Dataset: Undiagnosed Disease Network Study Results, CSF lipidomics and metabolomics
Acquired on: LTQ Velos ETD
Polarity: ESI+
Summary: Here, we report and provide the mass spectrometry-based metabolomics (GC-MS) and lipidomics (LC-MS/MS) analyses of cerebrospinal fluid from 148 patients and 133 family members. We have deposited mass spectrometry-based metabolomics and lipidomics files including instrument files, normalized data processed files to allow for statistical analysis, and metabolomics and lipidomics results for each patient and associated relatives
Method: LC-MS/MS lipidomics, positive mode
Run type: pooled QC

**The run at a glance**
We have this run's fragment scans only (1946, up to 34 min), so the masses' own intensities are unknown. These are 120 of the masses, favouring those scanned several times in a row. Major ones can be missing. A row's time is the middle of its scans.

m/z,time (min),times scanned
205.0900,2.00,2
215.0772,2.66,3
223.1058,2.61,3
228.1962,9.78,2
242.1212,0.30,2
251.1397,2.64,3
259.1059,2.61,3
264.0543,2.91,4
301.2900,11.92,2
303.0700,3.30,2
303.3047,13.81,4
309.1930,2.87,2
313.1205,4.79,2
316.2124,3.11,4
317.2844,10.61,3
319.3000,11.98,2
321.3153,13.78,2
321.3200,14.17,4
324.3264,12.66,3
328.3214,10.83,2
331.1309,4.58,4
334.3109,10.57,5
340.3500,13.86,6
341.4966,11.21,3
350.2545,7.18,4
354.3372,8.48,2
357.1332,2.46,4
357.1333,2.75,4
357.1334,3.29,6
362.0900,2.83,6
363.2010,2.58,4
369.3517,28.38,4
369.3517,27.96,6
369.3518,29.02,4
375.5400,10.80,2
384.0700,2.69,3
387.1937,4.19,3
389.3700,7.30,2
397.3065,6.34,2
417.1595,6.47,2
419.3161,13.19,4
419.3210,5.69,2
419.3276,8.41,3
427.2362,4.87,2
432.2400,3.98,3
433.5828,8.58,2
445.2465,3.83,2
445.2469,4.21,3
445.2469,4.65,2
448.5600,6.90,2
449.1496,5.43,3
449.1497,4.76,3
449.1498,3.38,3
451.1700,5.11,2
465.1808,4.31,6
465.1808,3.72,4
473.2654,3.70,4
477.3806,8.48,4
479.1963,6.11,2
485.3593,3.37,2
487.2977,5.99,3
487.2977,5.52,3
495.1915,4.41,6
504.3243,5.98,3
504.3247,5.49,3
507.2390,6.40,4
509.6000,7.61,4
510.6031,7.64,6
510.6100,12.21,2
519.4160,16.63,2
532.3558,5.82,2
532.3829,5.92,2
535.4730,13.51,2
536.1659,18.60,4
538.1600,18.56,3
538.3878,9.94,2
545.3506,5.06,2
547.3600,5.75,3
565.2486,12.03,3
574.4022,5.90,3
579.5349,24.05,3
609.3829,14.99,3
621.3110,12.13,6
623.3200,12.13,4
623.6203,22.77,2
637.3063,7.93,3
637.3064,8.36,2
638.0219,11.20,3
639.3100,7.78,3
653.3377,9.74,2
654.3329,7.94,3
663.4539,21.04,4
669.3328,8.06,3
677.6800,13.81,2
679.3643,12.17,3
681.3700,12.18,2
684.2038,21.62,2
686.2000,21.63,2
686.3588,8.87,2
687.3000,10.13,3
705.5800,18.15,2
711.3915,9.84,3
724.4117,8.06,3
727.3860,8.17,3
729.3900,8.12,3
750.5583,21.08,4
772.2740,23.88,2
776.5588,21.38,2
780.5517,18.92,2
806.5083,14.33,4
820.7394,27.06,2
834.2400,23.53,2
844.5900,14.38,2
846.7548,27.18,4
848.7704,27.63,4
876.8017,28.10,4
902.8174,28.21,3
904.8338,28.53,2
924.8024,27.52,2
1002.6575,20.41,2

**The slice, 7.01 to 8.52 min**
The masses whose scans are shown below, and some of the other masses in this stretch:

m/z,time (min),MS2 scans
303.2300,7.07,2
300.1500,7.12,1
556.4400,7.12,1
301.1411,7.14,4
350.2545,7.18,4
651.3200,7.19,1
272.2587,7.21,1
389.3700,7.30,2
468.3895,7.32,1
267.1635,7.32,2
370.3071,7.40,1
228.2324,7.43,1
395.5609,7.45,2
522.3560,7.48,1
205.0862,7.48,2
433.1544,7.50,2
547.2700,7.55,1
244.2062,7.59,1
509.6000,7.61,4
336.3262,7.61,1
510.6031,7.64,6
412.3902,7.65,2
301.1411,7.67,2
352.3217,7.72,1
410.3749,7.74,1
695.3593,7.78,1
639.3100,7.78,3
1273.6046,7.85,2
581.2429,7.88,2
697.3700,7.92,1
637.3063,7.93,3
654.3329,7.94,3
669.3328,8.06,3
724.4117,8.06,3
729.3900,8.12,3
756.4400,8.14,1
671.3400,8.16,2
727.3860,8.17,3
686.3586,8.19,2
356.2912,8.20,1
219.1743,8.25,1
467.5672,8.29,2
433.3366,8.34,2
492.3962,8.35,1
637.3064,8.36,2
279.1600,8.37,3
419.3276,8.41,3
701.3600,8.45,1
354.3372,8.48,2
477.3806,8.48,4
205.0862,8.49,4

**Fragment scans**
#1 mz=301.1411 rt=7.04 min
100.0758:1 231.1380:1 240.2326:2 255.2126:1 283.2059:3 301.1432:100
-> Best ion formula, uncertain: C16H22NaO4+.

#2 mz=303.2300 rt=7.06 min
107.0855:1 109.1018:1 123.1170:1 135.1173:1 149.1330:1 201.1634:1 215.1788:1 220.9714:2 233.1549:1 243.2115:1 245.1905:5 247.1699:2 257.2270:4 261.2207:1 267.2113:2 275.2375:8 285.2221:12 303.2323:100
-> Best ion formula, uncertain: C20H31O2+.
Annotated peaks:
107.0855 C8H11+ (C12H20O2 lost)
109.1018 C8H13+ (C12H18O2 lost)
123.1170 C9H15+ (C11H16O2 lost)
135.1173 C10H15+ (C10H16O2 lost)
149.1330 C11H17+ (C9H14O2 lost)
201.1634 C15H21+ (C5H10O2 lost)
233.1549 C15H21O2+ (C5H10 lost)
243.2115 C18H27+ (C2H4O2 lost)
245.1905 C17H25O+ (C3H6O lost)
247.1699 C16H23O2+ (C4H8 lost)
257.2270 C19H29+ (CH2O2 lost)
261.2207 C18H29O+ (C2H2O lost)
267.2113 C20H27+ (2 H2O lost)
275.2375 C19H31O+ (CO lost)
285.2221 C20H29O+ (H2O lost)
303.2323 C20H31O2+ precursor

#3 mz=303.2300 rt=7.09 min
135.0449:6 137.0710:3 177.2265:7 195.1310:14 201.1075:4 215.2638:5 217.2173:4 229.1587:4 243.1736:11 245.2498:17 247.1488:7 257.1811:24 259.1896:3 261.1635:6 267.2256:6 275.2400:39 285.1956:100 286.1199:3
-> Best ion formula, uncertain: C18H32NaO2+. This scan alone may not settle the call. Much of the strong signal is not assigned to this ion.

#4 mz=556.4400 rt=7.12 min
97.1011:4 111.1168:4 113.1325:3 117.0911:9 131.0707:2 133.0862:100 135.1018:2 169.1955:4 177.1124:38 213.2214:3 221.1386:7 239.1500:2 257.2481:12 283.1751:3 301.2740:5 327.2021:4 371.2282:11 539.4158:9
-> The ion is C28H62NO9+. Likely class: Organooxygen compounds.
Annotated peaks:
111.1168 C8H15+
117.0911 C6H13O2+
133.0862 C6H13O3+
169.1955 C12H25+
177.1124 C8H17O4+
221.1386 C10H21O5+
257.2481 C16H33O2+
301.2740 C18H37O3+
371.2282 C16H35O9+ (C12H27N lost)
539.4158 C28H59O9+ (NH3 lost)

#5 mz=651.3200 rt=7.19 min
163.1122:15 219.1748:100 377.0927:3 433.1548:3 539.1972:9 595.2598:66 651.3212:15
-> Precursor loses C4H8 to 595.2598. Low-mass fragments fit 163.1122 C11H15O+. Candidate ion formulas, none certain: C30H51O15+ 0.36; C28H52NaO15+ 0.26.

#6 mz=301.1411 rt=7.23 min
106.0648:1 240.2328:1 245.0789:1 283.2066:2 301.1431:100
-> Best ion formula, uncertain: C16H22NaO4+.

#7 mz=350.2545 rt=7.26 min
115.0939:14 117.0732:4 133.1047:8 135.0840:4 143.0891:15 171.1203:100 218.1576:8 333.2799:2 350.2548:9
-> Candidate ion formulas, none certain: C18H40NOS2+ 0.13.

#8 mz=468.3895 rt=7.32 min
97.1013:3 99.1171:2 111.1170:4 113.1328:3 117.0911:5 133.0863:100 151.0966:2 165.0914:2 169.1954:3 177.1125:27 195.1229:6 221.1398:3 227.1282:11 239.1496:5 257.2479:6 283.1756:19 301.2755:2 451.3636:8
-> [M+NH4]+ of C24H50O7; a weak lead is Hexaethylene glycol monododecyl ether, CCCCCCCCCCCCOCCOCCOCCOCCOCCOCCO or something close to it. Likely class: Organooxygen compounds.
Annotated peaks:
111.1170 C8H15+
117.0911 C6H13O2+
195.1229 C8H19O5+
227.1282 C12H19O4+
239.1496 C10H23O6+
257.2479 C16H33O2+
283.1756 C12H27O7+ (C12H27N lost)
451.3636 C24H51O7+ (NH3 lost)

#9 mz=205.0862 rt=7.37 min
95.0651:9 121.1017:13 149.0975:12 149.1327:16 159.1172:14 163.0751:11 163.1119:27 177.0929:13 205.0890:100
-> Best ion formula, uncertain: C12H13O3+. This scan alone may not settle the call.

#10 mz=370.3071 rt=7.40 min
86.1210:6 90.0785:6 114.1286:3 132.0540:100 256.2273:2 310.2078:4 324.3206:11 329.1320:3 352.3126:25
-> C20H40N3O3+; most likely C20H39N3O3 as [M+H]+. No structure assigned. Likely class: Carboxylic acids and derivatives. This scan alone may not settle the call.

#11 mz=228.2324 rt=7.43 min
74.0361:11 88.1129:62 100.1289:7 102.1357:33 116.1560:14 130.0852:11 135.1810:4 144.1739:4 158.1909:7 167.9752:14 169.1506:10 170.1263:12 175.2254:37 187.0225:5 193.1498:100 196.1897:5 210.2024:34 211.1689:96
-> The ion is C14H30NO+. This scan alone may not settle the call.

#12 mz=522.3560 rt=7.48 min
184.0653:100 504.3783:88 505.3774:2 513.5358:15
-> Best ion formula, uncertain: C26H53NO7P+. Much of the strong signal is not assigned to this ion.

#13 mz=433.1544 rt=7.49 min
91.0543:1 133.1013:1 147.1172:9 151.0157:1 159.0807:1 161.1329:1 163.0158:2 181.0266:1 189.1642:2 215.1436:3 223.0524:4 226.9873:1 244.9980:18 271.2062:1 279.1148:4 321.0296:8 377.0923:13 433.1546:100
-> Precursor loses C4H8 to 377.0923. Low-mass fragments fit 147.1172 C11H15+. Candidate ion formulas, none certain: C19H31O7P2+ 0.43; C24H27NaO4P+ 0.13.

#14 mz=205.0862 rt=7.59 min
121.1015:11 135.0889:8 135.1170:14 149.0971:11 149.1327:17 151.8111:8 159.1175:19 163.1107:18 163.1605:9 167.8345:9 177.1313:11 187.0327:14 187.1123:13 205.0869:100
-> Best ion formula, uncertain: C12H13O3+. This scan alone may not settle the call.

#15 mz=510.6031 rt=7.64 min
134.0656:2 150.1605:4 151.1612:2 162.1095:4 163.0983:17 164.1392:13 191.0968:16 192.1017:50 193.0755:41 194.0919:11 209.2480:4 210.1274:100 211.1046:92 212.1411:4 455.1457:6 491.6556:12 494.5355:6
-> Low-mass fragments fit 164.1392 C6H18N3O2+, 163.0983 C8H11N4+.

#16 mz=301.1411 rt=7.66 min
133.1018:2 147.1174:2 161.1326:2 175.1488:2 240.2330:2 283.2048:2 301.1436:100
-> [M+Na]+ of C16H22O4; a weak lead is 2-O-butan-2-yl 1-O-butyl benzene-1,2-dicarboxylate, CCCCOC(=O)c1ccccc1C(=O)OC(C)CC or something close to it. Likely class: Benzene and substituted derivatives. Another ion of the same compound would help confirm this.
Annotated peaks:
133.1018 C10H13+ (C6H9NaO4 lost)
147.1174 C11H15+ (C5H7NaO4 lost)
161.1326 C12H17+ (C4H5NaO4 lost)
175.1488 C13H19+ (C3H3NaO4 lost)
301.1436 C16H22NaO4+ precursor

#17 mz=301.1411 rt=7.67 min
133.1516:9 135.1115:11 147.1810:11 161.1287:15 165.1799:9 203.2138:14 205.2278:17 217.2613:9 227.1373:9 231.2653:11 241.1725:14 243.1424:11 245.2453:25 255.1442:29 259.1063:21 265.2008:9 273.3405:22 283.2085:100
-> Best ion formula, uncertain: C16H22NaO4+. This scan alone may not settle the call.

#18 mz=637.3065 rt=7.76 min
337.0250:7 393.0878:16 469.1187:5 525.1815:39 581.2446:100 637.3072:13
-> Best ion formula, uncertain: C33H51O8P2+. Another ion of the same compound would help confirm this.
Annotated peaks:
337.0250 C11H15O8P2+
393.0878 C15H23O8P2+
469.1187 C21H27O8P2+ (C12H24 lost)
525.1815 C25H35O8P2+ (C8H16 lost)
581.2446 C29H43O8P2+ (C4H8 lost)
637.3072 C33H51O8P2+ precursor

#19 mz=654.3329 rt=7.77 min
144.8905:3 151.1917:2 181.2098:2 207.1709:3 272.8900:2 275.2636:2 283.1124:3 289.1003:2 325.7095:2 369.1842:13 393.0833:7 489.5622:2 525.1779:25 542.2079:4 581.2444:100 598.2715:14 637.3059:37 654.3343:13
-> Best ion formula, uncertain: C33H54NO8P2+.
Annotated peaks:
369.1842 C19H30O5P+
581.2444 C29H43O8P2+ (C4H11N lost)
598.2715 C29H46NO8P2+ (C4H8 lost)
637.3059 C33H51O8P2+ (NH3 lost)
654.3343 C33H54NO8P2+ precursor
Ranked candidates for C33H50O8P2 [M+NH4]+:
CC(C)(C)c1ccc(OP2(=O)OCC3(CO2)COP(=O)(Oc2ccc(C(C)(C)C)cc2C(C)(C)C)OC3)c(C(C)(C)C)c1 33%
something else 67%

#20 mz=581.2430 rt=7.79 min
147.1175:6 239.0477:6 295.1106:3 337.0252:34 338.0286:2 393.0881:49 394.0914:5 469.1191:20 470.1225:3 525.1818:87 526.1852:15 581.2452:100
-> Precursor loses C4H8 to 525.1818. Low-mass fragments fit 147.1175 C11H15+.

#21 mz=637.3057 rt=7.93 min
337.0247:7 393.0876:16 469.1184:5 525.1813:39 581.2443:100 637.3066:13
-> Best ion formula, uncertain: C33H51O8P2+. Another ion of the same compound would help confirm this.
Annotated peaks:
337.0247 C11H15O8P2+
393.0876 C15H23O8P2+
469.1184 C21H27O8P2+ (C12H24 lost)
525.1813 C25H35O8P2+ (C8H16 lost)
581.2443 C29H43O8P2+ (C4H8 lost)
637.3066 C33H51O8P2+ precursor

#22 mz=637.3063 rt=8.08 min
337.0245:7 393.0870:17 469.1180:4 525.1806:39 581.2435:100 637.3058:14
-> Best ion formula, uncertain: C33H51O8P2+. Another ion of the same compound would help confirm this.
Annotated peaks:
337.0245 C11H15O8P2+
393.0870 C15H23O8P2+
469.1180 C21H27O8P2+ (C12H24 lost)
525.1806 C25H35O8P2+ (C8H16 lost)
581.2435 C29H43O8P2+ (C4H8 lost)
637.3058 C33H51O8P2+ precursor

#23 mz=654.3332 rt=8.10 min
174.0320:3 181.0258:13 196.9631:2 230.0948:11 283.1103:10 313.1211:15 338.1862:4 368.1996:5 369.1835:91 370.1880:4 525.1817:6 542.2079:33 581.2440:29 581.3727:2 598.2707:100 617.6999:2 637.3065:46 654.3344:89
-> Best ion formula, uncertain: C33H54NO8P2+. This scan alone may not settle the call.
Annotated peaks:
181.0258 C5H10O5P+
230.0948 C10H17NO3P+
283.1103 C14H20O4P+
313.1211 C15H22O5P+
368.1996 C19H31NO4P+
369.1835 C19H30O5P+
525.1817 C25H35O8P2+ (C8H19N lost)
542.2079 C25H38NO8P2+ (C8H16 lost)
581.2440 C29H43O8P2+ (C4H11N lost)
598.2707 C29H46NO8P2+ (C4H8 lost)
637.3065 C33H51O8P2+ (NH3 lost)
654.3344 C33H54NO8P2+ precursor

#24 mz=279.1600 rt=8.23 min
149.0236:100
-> C16H23O4+; most likely C16H22O4 as [M+H]+. No structure assigned. Likely class: Benzene and substituted derivatives.
Annotated peaks:
149.0236 C8H5O3+ (C8H18O lost)
Ranked candidates for C16H22O4 [M+H]+:
Dibutyl phthalate, CCCCOC(=O)c1ccccc1C(=O)OCCCC 18%
Octyl hydrogen phthalate, CCCCCCCCOC(=O)c1ccccc1C(=O)O 5%
Diisobutyl phthalate, CC(C)COC(=O)c1ccccc1C(=O)OCC(C)C 4%
something else 73%

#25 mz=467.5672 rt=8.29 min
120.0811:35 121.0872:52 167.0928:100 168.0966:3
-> Low-mass fragments fit 167.0928 C7H11N4O+, 120.0811 C8H10N+.

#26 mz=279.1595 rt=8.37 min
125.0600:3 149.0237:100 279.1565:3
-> C16H23O4+; most likely C16H22O4 as [M+H]+. No structure assigned. Likely class: Benzene and substituted derivatives.
Annotated peaks:
149.0237 C8H5O3+ (C8H18O lost)
279.1565 C16H23O4+ precursor
Ranked candidates for C16H22O4 [M+H]+:
Dibutyl phthalate, CCCCOC(=O)c1ccccc1C(=O)OCCCC 30%
Diisobutyl phthalate, CC(C)COC(=O)c1ccccc1C(=O)OCC(C)C 7%
Octyl hydrogen phthalate, CCCCCCCCOC(=O)c1ccccc1C(=O)O 7%
something else 56%

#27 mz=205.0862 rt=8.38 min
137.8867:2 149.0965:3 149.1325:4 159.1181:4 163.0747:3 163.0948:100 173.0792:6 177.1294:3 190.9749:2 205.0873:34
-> Best ion formula, uncertain: C12H13O3+. This scan alone may not settle the call.

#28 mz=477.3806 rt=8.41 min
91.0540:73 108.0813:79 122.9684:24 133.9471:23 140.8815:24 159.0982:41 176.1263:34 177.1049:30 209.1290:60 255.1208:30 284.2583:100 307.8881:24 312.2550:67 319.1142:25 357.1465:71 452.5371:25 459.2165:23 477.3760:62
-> Low-mass fragments fit 108.0813 C7H10N+, 91.0540 C7H7+.

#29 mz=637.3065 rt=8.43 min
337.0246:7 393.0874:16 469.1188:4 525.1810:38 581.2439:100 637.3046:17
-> Precursor loses C4H8 to 581.2439. Candidate ion formulas, none certain: C29H49O15+ 0.84. The first would be C29H48O15 as [M+H]+. Assuming C29H49O15+: fragment formulas: 581.2439 C25H41O15+, 525.1810 C21H33O15+, 469.1188 C17H25O15+, 393.0874 C11H21O15+.

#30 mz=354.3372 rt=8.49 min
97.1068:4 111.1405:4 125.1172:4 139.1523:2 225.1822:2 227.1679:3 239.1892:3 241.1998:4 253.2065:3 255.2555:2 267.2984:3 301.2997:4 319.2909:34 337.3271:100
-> Best ion formula, uncertain: C22H44NO2+. Much of the strong signal is not assigned to this ion.

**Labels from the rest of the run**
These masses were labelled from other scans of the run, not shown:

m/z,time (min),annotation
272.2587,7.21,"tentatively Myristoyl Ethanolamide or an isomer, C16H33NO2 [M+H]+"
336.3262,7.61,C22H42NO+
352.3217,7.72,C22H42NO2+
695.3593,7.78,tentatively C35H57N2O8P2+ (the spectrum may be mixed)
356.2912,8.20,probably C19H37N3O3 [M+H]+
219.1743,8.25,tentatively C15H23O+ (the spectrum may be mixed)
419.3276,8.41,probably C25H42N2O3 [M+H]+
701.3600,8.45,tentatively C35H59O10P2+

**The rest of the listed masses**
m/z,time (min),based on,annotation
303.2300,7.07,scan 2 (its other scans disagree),tentatively C20H31O2+
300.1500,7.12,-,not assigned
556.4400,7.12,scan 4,C28H62NO9+
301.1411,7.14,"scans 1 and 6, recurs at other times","tentatively C16H22NaO4+ (perhaps background, or a peak's tail)"
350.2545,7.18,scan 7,not assigned
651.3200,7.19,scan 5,not assigned
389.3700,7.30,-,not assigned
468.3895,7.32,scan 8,"tentatively Hexaethylene glycol monododecyl ether or an isomer, C24H50O7 [M+NH4]+, usually a lab contaminant"
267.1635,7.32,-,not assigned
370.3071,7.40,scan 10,probably C20H39N3O3 [M+H]+
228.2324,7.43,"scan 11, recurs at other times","probably C14H30NO+ (perhaps background, or a peak's tail)"
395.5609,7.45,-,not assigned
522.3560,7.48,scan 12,tentatively C26H53NO7P+ (the spectrum may be mixed)
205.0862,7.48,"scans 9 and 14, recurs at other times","tentatively C12H13O3+ (perhaps background, or a peak's tail)"
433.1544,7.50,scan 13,not assigned
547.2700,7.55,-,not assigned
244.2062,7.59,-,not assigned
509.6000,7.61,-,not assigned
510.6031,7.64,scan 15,not assigned
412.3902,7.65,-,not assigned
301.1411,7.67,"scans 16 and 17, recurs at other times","tentatively 2-O-butan-2-yl 1-O-butyl benzene-1,2-dicarboxylate or an isomer, C16H22O4 [M+Na]+, usually a lab contaminant (perhaps background, or a peak's tail)"
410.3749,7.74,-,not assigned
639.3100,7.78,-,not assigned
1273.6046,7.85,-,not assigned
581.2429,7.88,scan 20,not assigned
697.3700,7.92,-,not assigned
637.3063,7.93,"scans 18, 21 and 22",tentatively C33H51O8P2+
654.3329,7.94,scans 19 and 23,tentatively C33H54NO8P2+
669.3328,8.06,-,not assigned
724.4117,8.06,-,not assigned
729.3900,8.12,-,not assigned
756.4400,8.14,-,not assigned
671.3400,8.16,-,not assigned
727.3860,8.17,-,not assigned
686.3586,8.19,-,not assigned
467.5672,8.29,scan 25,not assigned
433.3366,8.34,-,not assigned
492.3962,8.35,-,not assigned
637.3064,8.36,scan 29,not assigned
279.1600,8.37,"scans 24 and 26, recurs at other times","probably C16H22O4 [M+H]+ (perhaps background, or a peak's tail)"
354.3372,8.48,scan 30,tentatively C22H44NO2+ (the spectrum may be mixed)
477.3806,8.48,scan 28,not assigned
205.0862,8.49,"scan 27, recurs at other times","tentatively C12H13O3+ (perhaps background, or a peak's tail)"